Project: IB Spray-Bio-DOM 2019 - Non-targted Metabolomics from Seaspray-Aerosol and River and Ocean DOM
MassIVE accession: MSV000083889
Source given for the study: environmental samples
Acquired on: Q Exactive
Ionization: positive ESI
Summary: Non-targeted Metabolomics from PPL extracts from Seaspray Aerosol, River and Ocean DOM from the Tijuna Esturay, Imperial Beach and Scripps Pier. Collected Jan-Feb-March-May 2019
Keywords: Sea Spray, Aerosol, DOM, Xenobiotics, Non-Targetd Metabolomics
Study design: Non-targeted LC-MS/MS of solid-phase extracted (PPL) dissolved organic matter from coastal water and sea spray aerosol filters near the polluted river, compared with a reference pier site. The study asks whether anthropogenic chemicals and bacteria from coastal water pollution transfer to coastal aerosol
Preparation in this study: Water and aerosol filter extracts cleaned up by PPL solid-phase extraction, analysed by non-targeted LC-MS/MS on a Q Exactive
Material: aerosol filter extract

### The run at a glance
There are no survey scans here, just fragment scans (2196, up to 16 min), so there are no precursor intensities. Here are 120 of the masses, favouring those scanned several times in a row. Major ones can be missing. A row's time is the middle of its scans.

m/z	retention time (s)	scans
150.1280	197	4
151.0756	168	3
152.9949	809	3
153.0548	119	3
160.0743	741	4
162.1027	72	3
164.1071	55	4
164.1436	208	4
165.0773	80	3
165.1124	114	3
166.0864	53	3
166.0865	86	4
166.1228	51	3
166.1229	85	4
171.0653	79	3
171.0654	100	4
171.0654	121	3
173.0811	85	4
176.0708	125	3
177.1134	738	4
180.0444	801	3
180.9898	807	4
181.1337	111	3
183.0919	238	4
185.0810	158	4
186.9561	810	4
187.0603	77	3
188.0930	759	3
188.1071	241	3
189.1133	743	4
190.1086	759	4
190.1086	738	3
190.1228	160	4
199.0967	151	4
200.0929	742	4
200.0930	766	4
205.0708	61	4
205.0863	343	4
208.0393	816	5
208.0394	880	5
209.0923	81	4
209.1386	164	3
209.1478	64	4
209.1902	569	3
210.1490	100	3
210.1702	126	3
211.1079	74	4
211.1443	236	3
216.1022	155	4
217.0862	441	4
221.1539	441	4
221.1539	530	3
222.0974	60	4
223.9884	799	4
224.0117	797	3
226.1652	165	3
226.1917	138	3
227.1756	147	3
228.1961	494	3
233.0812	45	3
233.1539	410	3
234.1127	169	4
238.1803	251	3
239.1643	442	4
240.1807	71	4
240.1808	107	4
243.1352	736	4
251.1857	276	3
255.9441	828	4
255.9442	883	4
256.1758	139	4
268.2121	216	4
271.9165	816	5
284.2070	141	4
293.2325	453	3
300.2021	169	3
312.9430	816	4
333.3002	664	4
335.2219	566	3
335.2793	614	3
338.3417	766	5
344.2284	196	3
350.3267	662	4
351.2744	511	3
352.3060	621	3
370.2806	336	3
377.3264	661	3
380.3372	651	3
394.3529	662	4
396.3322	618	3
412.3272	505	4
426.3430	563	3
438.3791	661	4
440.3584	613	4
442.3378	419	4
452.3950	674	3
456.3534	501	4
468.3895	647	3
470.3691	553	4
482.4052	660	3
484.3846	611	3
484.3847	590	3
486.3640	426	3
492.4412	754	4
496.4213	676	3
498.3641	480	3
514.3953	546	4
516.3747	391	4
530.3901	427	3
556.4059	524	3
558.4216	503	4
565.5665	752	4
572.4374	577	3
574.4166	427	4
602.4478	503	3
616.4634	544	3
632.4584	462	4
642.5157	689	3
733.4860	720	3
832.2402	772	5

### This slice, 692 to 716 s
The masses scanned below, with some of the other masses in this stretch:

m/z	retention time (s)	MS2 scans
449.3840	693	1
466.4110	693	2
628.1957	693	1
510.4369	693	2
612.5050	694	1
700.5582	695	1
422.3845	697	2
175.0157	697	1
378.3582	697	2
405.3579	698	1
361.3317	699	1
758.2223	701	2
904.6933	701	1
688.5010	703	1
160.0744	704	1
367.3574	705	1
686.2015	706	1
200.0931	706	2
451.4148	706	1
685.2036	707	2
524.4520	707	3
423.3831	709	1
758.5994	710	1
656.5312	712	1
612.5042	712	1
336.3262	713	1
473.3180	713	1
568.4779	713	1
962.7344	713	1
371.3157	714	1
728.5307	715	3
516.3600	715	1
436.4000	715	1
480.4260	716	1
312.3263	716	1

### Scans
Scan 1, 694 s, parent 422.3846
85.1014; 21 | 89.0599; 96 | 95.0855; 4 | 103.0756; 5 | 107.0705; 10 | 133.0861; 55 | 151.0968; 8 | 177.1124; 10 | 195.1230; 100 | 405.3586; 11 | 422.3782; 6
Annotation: [M+NH4]+ of C23H48O5; a weak lead is 2-[2-[2-(2-pentadecoxyethoxy)ethoxy]ethoxy]ethanol, CCCCCCCCCCCCCCCOCCOCCOCCOCCO or something close to it. Estimated probability 0.51.
Peaks:
- 85.1014 C6H13+
- 95.0855 C7H11+
- 103.0756 C5H11O2+
- 107.0705 C4H11O3+
- 151.0968 C6H15O4+
- 195.1230 C8H19O5+
- 405.3586 C23H49O5+

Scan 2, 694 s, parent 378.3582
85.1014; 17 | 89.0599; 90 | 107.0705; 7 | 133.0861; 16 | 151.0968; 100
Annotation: [M+NH4]+ of C21H44O4; a weak lead is 2-[2-(2-pentadecoxyethoxy)ethoxy]ethanol, CCCCCCCCCCCCCCCOCCOCCOCCO or something close to it. Estimated probability 0.66. Class: Organooxygen compounds.
Peaks:
- 85.1014 C6H13+
- 107.0705 C4H11O3+
- 151.0968 C6H15O4+

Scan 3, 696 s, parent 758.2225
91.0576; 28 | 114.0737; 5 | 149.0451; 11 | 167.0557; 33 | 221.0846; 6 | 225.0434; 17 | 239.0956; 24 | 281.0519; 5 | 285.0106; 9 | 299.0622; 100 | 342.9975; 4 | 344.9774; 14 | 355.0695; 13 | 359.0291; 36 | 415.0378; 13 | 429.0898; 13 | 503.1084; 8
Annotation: Likely siloxane background ion. Estimated probability 0.95.

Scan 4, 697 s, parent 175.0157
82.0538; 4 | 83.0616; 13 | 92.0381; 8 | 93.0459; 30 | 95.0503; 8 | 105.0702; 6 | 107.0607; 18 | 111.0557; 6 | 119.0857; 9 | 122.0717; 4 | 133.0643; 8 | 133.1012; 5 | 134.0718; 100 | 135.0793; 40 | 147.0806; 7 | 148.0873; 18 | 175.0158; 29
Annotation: Tentative composition C6H8O4P+. Some main peaks are unassigned, so the spectrum may be mixed.

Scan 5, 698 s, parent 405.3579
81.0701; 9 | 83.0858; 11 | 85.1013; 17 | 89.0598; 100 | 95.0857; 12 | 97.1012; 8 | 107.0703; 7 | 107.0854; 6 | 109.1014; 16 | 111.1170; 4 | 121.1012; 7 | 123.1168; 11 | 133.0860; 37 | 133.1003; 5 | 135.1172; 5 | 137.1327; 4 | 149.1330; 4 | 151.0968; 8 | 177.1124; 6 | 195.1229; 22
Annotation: Appears at about the same time as scan 1, and together they fit one molecule, C23H48O5, as [M+NH4]+ there and [M+H]+ here. [M+H]+ of C23H48O5; a weak lead is 2-[2-[2-(2-pentadecoxyethoxy)ethoxy]ethoxy]ethanol, CCCCCCCCCCCCCCCOCCOCCOCCOCCO or something close to it. Estimated probability 0.66.
Peaks:
- 81.0701 C6H9+
- 83.0858 C6H11+
- 85.1013 C6H13+
- 95.0857 C7H11+
- 97.1012 C7H13+
- 107.0703 C4H11O3+
- 107.0854 C8H11+
- 109.1014 C8H13+
- 111.1170 C8H15+
- 121.1012 C9H13+
- 123.1168 C9H15+
- 133.1003 C10H13+
- 135.1172 C10H15+
- 137.1327 C10H17+
- 149.1330 C11H17+
- 151.0968 C6H15O4+
- 195.1229 C8H19O5+

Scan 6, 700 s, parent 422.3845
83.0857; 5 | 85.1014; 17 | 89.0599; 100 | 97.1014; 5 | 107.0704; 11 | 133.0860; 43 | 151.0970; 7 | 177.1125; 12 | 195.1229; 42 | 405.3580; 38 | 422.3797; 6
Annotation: [M+NH4]+ of C23H48O5; a weak lead is 2-[2-[2-(2-pentadecoxyethoxy)ethoxy]ethoxy]ethanol, CCCCCCCCCCCCCCCOCCOCCOCCOCCO or something close to it. Estimated probability 0.55.
Peaks:
- 83.0857 C6H11+
- 85.1014 C6H13+
- 97.1014 C7H13+
- 107.0704 C4H11O3+
- 151.0970 C6H15O4+
- 195.1229 C8H19O5+
- 405.3580 C23H49O5+
- 422.3797 C23H52NO5+ precursor

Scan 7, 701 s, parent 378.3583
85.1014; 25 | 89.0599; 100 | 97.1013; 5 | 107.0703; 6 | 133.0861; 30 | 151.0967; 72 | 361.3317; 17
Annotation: [M+NH4]+ of C21H44O4; a weak lead is 2-[2-(2-pentadecoxyethoxy)ethoxy]ethanol, CCCCCCCCCCCCCCCOCCOCCOCCO or something close to it. Estimated probability 0.66.
Peaks:
- 85.1014 C6H13+
- 97.1013 C7H13+
- 107.0703 C4H11O3+
- 151.0967 C6H15O4+
- 361.3317 C21H45O4+

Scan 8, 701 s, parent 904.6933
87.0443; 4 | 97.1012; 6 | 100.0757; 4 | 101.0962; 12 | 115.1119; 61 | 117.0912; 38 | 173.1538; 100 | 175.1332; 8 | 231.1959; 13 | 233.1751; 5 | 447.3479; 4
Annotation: Tentative composition C46H98NO15+. Estimated probability 0.66.
Structure candidates for C46H94O15 [M+NH4]+, most likely first:
- CCCCOCC(C)OCC(C)OCC(C)OCC(C)OCC(C)OCC(C)OCC(C)OCC(C)OCC(C)OCC(C)OCC(C)OCC(C)OCC(C)OCC(C)O 0.43
- CCCCOC(C)COC(C)COC(C)COC(C)COC(C)COC(C)COC(C)COC(C)COC(C)COC(C)COC(C)COC(C)COC(C)COC(C)CO 0.09
- other 0.48
Peaks:
- 87.0443 C4H7O2+
- 97.1012 C7H13+
- 101.0962 C6H13O+
- 115.1119 C7H15O+
- 117.0912 C6H13O2+
- 173.1538 C10H21O2+
- 175.1332 C9H19O3+
- 231.1959 C13H27O3+
- 233.1751 C12H25O4+
- 447.3479 C28H47O4+

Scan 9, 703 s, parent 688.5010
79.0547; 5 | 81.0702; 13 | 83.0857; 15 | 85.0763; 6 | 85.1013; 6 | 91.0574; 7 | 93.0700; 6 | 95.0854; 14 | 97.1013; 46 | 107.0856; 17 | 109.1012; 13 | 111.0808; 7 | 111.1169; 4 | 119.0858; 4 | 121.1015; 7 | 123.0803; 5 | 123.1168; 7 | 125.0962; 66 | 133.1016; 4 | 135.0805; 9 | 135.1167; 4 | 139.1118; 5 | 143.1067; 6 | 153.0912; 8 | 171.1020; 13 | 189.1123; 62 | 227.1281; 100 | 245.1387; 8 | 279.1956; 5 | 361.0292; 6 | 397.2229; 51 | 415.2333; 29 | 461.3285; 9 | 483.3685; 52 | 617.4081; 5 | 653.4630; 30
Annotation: Tentative composition C37H70NO10+.
Peaks:
- 79.0547 C6H7+
- 81.0702 C6H9+
- 83.0857 C6H11+
- 85.1013 C6H13+
- 93.0700 C7H9+
- 95.0854 C7H11+
- 97.1013 C7H13+
- 107.0856 C8H11+
- 109.1012 C8H13+
- 111.0808 C7H11O+
- 111.1169 C8H15+
- 119.0858 C9H11+
- 121.1015 C9H13+
- 123.0803 C8H11O+
- 123.1168 C9H15+
- 125.0962 C8H13O+
- 133.1016 C10H13+
- 135.0805 C9H11O+
- 135.1167 C10H15+
- 139.1118 C9H15O+
- 143.1067 C8H15O2+
- 153.0912 C9H13O2+
- 171.1020 C9H15O3+
- 189.1123 C9H17O4+
- 227.1281 C12H19O4+
- 245.1387 C12H21O5+
- 279.1956 C17H27O3+
- 415.2333 C21H35O8+
- 483.3685 C28H51O6+
- 653.4630 C37H65O9+

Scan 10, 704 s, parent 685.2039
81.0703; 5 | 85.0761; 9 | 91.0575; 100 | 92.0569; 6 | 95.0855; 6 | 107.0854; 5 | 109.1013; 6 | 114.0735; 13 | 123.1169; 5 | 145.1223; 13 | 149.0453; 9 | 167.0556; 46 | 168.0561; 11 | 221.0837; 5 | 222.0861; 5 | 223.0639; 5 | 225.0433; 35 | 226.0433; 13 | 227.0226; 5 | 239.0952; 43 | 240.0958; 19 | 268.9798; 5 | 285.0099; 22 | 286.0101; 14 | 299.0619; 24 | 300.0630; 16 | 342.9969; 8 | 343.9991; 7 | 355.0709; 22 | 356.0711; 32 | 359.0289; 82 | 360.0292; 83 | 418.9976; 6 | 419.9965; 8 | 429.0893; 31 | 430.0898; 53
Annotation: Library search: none. No formula scored well. Small ions: 145.1223 C8H17O2+, 109.1013 C8H13+, 107.0854 C8H11+, 95.0855 C7H11+, 85.0761 C4H9N2+, 81.0703 C6H9+.

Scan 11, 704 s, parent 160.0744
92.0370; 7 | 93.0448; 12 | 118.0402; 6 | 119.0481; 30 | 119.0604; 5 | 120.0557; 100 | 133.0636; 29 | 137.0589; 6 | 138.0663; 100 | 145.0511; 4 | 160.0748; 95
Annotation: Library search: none. No formula scored well. Precursor loses HCN to 133.0636. Small ions: 120.0557 C6H6N3+, 118.0402 C6H4N3+, 93.0448 C5H5N2+.

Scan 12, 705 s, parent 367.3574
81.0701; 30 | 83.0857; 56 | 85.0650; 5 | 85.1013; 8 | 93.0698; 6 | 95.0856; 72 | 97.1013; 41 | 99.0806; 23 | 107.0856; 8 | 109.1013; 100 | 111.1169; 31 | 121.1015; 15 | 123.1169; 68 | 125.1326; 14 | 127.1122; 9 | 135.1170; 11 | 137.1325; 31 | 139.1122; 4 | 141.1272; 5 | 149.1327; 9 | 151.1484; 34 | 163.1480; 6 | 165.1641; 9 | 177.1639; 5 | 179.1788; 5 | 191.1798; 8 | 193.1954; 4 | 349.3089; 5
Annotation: Ion C24H47O2+, likely [M+H]+ of C24H46O2; structure open. Estimated probability 0.86.
Peaks:
- 81.0701 C6H9+
- 83.0857 C6H11+
- 85.0650 C5H9O+
- 85.1013 C6H13+
- 93.0698 C7H9+
- 95.0856 C7H11+
- 97.1013 C7H13+
- 99.0806 C6H11O+
- 107.0856 C8H11+
- 109.1013 C8H13+
- 111.1169 C8H15+
- 121.1015 C9H13+
- 123.1169 C9H15+
- 125.1326 C9H17+
- 127.1122 C8H15O+
- 135.1170 C10H15+
- 137.1325 C10H17+
- 139.1122 C9H15O+
- 141.1272 C9H17O+
- 149.1327 C11H17+
- 151.1484 C11H19+
- 163.1480 C12H19+
- 165.1641 C12H21+
- 177.1639 C13H21+
- 179.1788 C13H23+
- 191.1798 C14H23+
- 193.1954 C14H25+

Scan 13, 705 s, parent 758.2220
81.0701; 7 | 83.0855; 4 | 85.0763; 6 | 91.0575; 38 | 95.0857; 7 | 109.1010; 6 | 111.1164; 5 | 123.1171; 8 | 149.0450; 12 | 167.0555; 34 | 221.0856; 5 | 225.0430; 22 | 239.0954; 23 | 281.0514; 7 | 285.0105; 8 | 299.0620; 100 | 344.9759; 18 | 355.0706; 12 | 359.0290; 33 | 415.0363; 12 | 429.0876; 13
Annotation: Likely siloxane background ion. Estimated probability 0.95.

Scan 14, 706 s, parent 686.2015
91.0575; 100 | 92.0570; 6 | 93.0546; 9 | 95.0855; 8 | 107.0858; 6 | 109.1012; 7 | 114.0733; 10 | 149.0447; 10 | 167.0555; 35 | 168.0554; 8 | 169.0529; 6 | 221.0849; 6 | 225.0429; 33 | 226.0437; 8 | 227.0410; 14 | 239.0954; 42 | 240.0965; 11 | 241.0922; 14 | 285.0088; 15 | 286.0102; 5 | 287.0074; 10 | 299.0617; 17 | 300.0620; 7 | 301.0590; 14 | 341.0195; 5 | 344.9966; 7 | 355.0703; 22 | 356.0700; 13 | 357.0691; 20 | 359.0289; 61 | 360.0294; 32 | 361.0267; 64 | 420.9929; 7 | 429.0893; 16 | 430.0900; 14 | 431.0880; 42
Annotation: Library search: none. No formula scored well. Small ions: 168.0554 C10H6N3+, 149.0447 C5H9O5+, 109.1012 C8H13+, 107.0858 C8H11+, 95.0855 C7H11+, 93.0546 C3H9O3+.

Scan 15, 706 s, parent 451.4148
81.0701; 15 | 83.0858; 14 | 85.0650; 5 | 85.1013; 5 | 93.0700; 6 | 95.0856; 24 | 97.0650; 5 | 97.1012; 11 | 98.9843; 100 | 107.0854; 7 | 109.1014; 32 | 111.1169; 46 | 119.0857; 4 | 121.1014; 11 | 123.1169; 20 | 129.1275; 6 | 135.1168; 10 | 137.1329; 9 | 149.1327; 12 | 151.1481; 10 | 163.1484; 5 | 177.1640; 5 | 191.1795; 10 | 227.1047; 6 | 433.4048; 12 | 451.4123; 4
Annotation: Tentative composition C29H55O3+. A better scan would help confirm this. Estimated probability 0.80.
Peaks:
- 81.0701 C6H9+
- 83.0858 C6H11+
- 85.0650 C5H9O+
- 85.1013 C6H13+
- 93.0700 C7H9+
- 95.0856 C7H11+
- 97.0650 C6H9O+
- 97.1012 C7H13+
- 107.0854 C8H11+
- 109.1014 C8H13+
- 111.1169 C8H15+
- 119.0857 C9H11+
- 121.1014 C9H13+
- 123.1169 C9H15+
- 129.1275 C8H17O+
- 135.1168 C10H15+
- 137.1329 C10H17+
- 149.1327 C11H17+
- 151.1481 C11H19+
- 163.1484 C12H19+
- 177.1640 C13H21+
- 191.1795 C14H23+
- 433.4048 C29H53O2+
- 451.4123 C29H55O3+ precursor

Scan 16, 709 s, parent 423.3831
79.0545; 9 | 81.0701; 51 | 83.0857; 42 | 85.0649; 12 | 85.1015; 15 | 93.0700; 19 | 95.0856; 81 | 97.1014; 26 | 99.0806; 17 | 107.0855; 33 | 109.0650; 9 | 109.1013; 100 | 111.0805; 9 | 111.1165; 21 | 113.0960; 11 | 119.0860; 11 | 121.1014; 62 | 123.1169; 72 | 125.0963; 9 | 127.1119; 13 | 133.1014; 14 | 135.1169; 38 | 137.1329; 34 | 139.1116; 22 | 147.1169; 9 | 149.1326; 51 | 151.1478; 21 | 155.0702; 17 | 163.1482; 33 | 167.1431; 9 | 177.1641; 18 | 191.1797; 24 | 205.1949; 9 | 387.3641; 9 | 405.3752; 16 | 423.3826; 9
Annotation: Tentative composition C27H51O3+. Estimated probability 0.81.
Peaks:
- 79.0545 C6H7+
- 81.0701 C6H9+
- 83.0857 C6H11+
- 85.0649 C5H9O+
- 85.1015 C6H13+
- 93.0700 C7H9+
- 95.0856 C7H11+
- 97.1014 C7H13+
- 99.0806 C6H11O+
- 107.0855 C8H11+
- 109.0650 C7H9O+
- 109.1013 C8H13+
- 111.0805 C7H11O+
- 111.1165 C8H15+
- 113.0960 C7H13O+
- 119.0860 C9H11+
- 121.1014 C9H13+
- 123.1169 C9H15+
- 125.0963 C8H13O+
- 127.1119 C8H15O+
- 133.1014 C10H13+
- 135.1169 C10H15+
- 137.1329 C10H17+
- 139.1116 C9H15O+
- 147.1169 C11H15+
- 149.1326 C11H17+
- 151.1478 C11H19+
- 155.0702 C8H11O3+
- 163.1482 C12H19+
- 167.1431 C11H19O+
- 177.1641 C13H21+
- 191.1797 C14H23+
- 205.1949 C15H25+
- 423.3826 C27H51O3+ precursor

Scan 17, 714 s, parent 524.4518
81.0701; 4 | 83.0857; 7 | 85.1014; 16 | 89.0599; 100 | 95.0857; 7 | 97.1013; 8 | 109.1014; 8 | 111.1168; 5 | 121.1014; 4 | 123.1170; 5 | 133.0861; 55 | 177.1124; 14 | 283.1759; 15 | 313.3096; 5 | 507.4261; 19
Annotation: [M+NH4]+ of C28H58O7; a weak lead is CCCCCCCCCCCCCCCCOCCOCCOCCOCCOCCOCCO or something close to it. Estimated probability 0.55.
Peaks:
- 81.0701 C6H9+
- 83.0857 C6H11+
- 85.1014 C6H13+
- 95.0857 C7H11+
- 97.1013 C7H13+
- 109.1014 C8H13+
- 111.1168 C8H15+
- 121.1014 C9H13+
- 123.1170 C9H15+
- 283.1759 C12H27O7+
- 507.4261 C28H59O7+

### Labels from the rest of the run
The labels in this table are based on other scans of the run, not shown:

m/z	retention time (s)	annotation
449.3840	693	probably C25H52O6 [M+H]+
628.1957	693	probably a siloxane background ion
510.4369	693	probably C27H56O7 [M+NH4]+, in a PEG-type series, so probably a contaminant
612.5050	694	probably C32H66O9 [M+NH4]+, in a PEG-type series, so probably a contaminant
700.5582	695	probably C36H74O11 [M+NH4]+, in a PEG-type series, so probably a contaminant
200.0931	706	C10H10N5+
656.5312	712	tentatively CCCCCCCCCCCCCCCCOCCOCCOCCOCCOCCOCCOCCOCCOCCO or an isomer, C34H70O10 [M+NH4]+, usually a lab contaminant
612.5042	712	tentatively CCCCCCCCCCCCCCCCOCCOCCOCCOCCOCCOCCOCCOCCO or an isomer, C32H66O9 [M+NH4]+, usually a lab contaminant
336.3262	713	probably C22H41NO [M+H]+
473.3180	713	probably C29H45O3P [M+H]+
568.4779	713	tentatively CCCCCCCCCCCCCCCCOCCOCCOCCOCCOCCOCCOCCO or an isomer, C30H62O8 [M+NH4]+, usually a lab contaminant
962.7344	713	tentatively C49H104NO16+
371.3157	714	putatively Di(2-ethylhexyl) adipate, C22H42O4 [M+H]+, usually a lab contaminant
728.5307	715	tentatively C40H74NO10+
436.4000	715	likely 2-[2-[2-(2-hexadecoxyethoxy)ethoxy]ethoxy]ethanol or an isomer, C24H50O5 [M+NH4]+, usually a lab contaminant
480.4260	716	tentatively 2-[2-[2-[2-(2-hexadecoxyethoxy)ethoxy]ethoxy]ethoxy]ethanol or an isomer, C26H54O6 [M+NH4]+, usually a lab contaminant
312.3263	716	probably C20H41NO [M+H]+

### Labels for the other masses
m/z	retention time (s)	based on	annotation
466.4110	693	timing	probably [M+NH4]+ of the molecule that gives 449.3840 (C25H52O6)
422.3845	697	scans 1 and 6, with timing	probably [M+NH4]+ of the molecule that gives 405.3579 (C23H48O5), usually a lab contaminant
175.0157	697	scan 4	tentatively C6H8O4P+ (the spectrum may be mixed)
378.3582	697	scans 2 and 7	tentatively 2-[2-(2-pentadecoxyethoxy)ethoxy]ethanol or an isomer, C21H44O4 [M+NH4]+, usually a lab contaminant
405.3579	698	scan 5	tentatively 2-[2-[2-(2-pentadecoxyethoxy)ethoxy]ethoxy]ethanol or an isomer, C23H48O5 [M+H]+, usually a lab contaminant
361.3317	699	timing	probably [M+H]+ of the molecule that gives 378.3582 (tentatively 2-[2-(2-pentadecoxyethoxy)ethoxy]ethanol or an isomer), usually a lab contaminant
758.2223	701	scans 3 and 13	probably a siloxane background ion
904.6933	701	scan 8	tentatively C46H98NO15+
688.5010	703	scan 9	tentatively C37H70NO10+
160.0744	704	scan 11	unlabelled
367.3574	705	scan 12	probably C24H46O2 [M+H]+
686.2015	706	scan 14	unlabelled
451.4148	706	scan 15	tentatively C29H55O3+
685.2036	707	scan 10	unlabelled
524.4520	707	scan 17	tentatively CCCCCCCCCCCCCCCCOCCOCCOCCOCCOCCOCCO or an isomer, C28H58O7 [M+NH4]+, usually a lab contaminant
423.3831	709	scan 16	tentatively C27H51O3+
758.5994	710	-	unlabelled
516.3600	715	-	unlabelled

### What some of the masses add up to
- At 693 s, 2 masses probably come from one molecule, C25H52O6: 449.3840 [M+H]+ and 466.4110 [M+NH4]+.
- At 697 s, 2 masses probably come from one molecule, tentatively 2-[2-(2-pentadecoxyethoxy)ethoxy]ethanol or an isomer (C21H44O4), usually a lab contaminant: 378.3582 [M+NH4]+ and 361.3317 [M+H]+.
- At 698 s, 2 masses probably come from one molecule, tentatively 2-[2-[2-(2-pentadecoxyethoxy)ethoxy]ethoxy]ethanol or an isomer (C23H48O5), usually a lab contaminant: 405.3579 [M+H]+ and 422.3845 [M+NH4]+.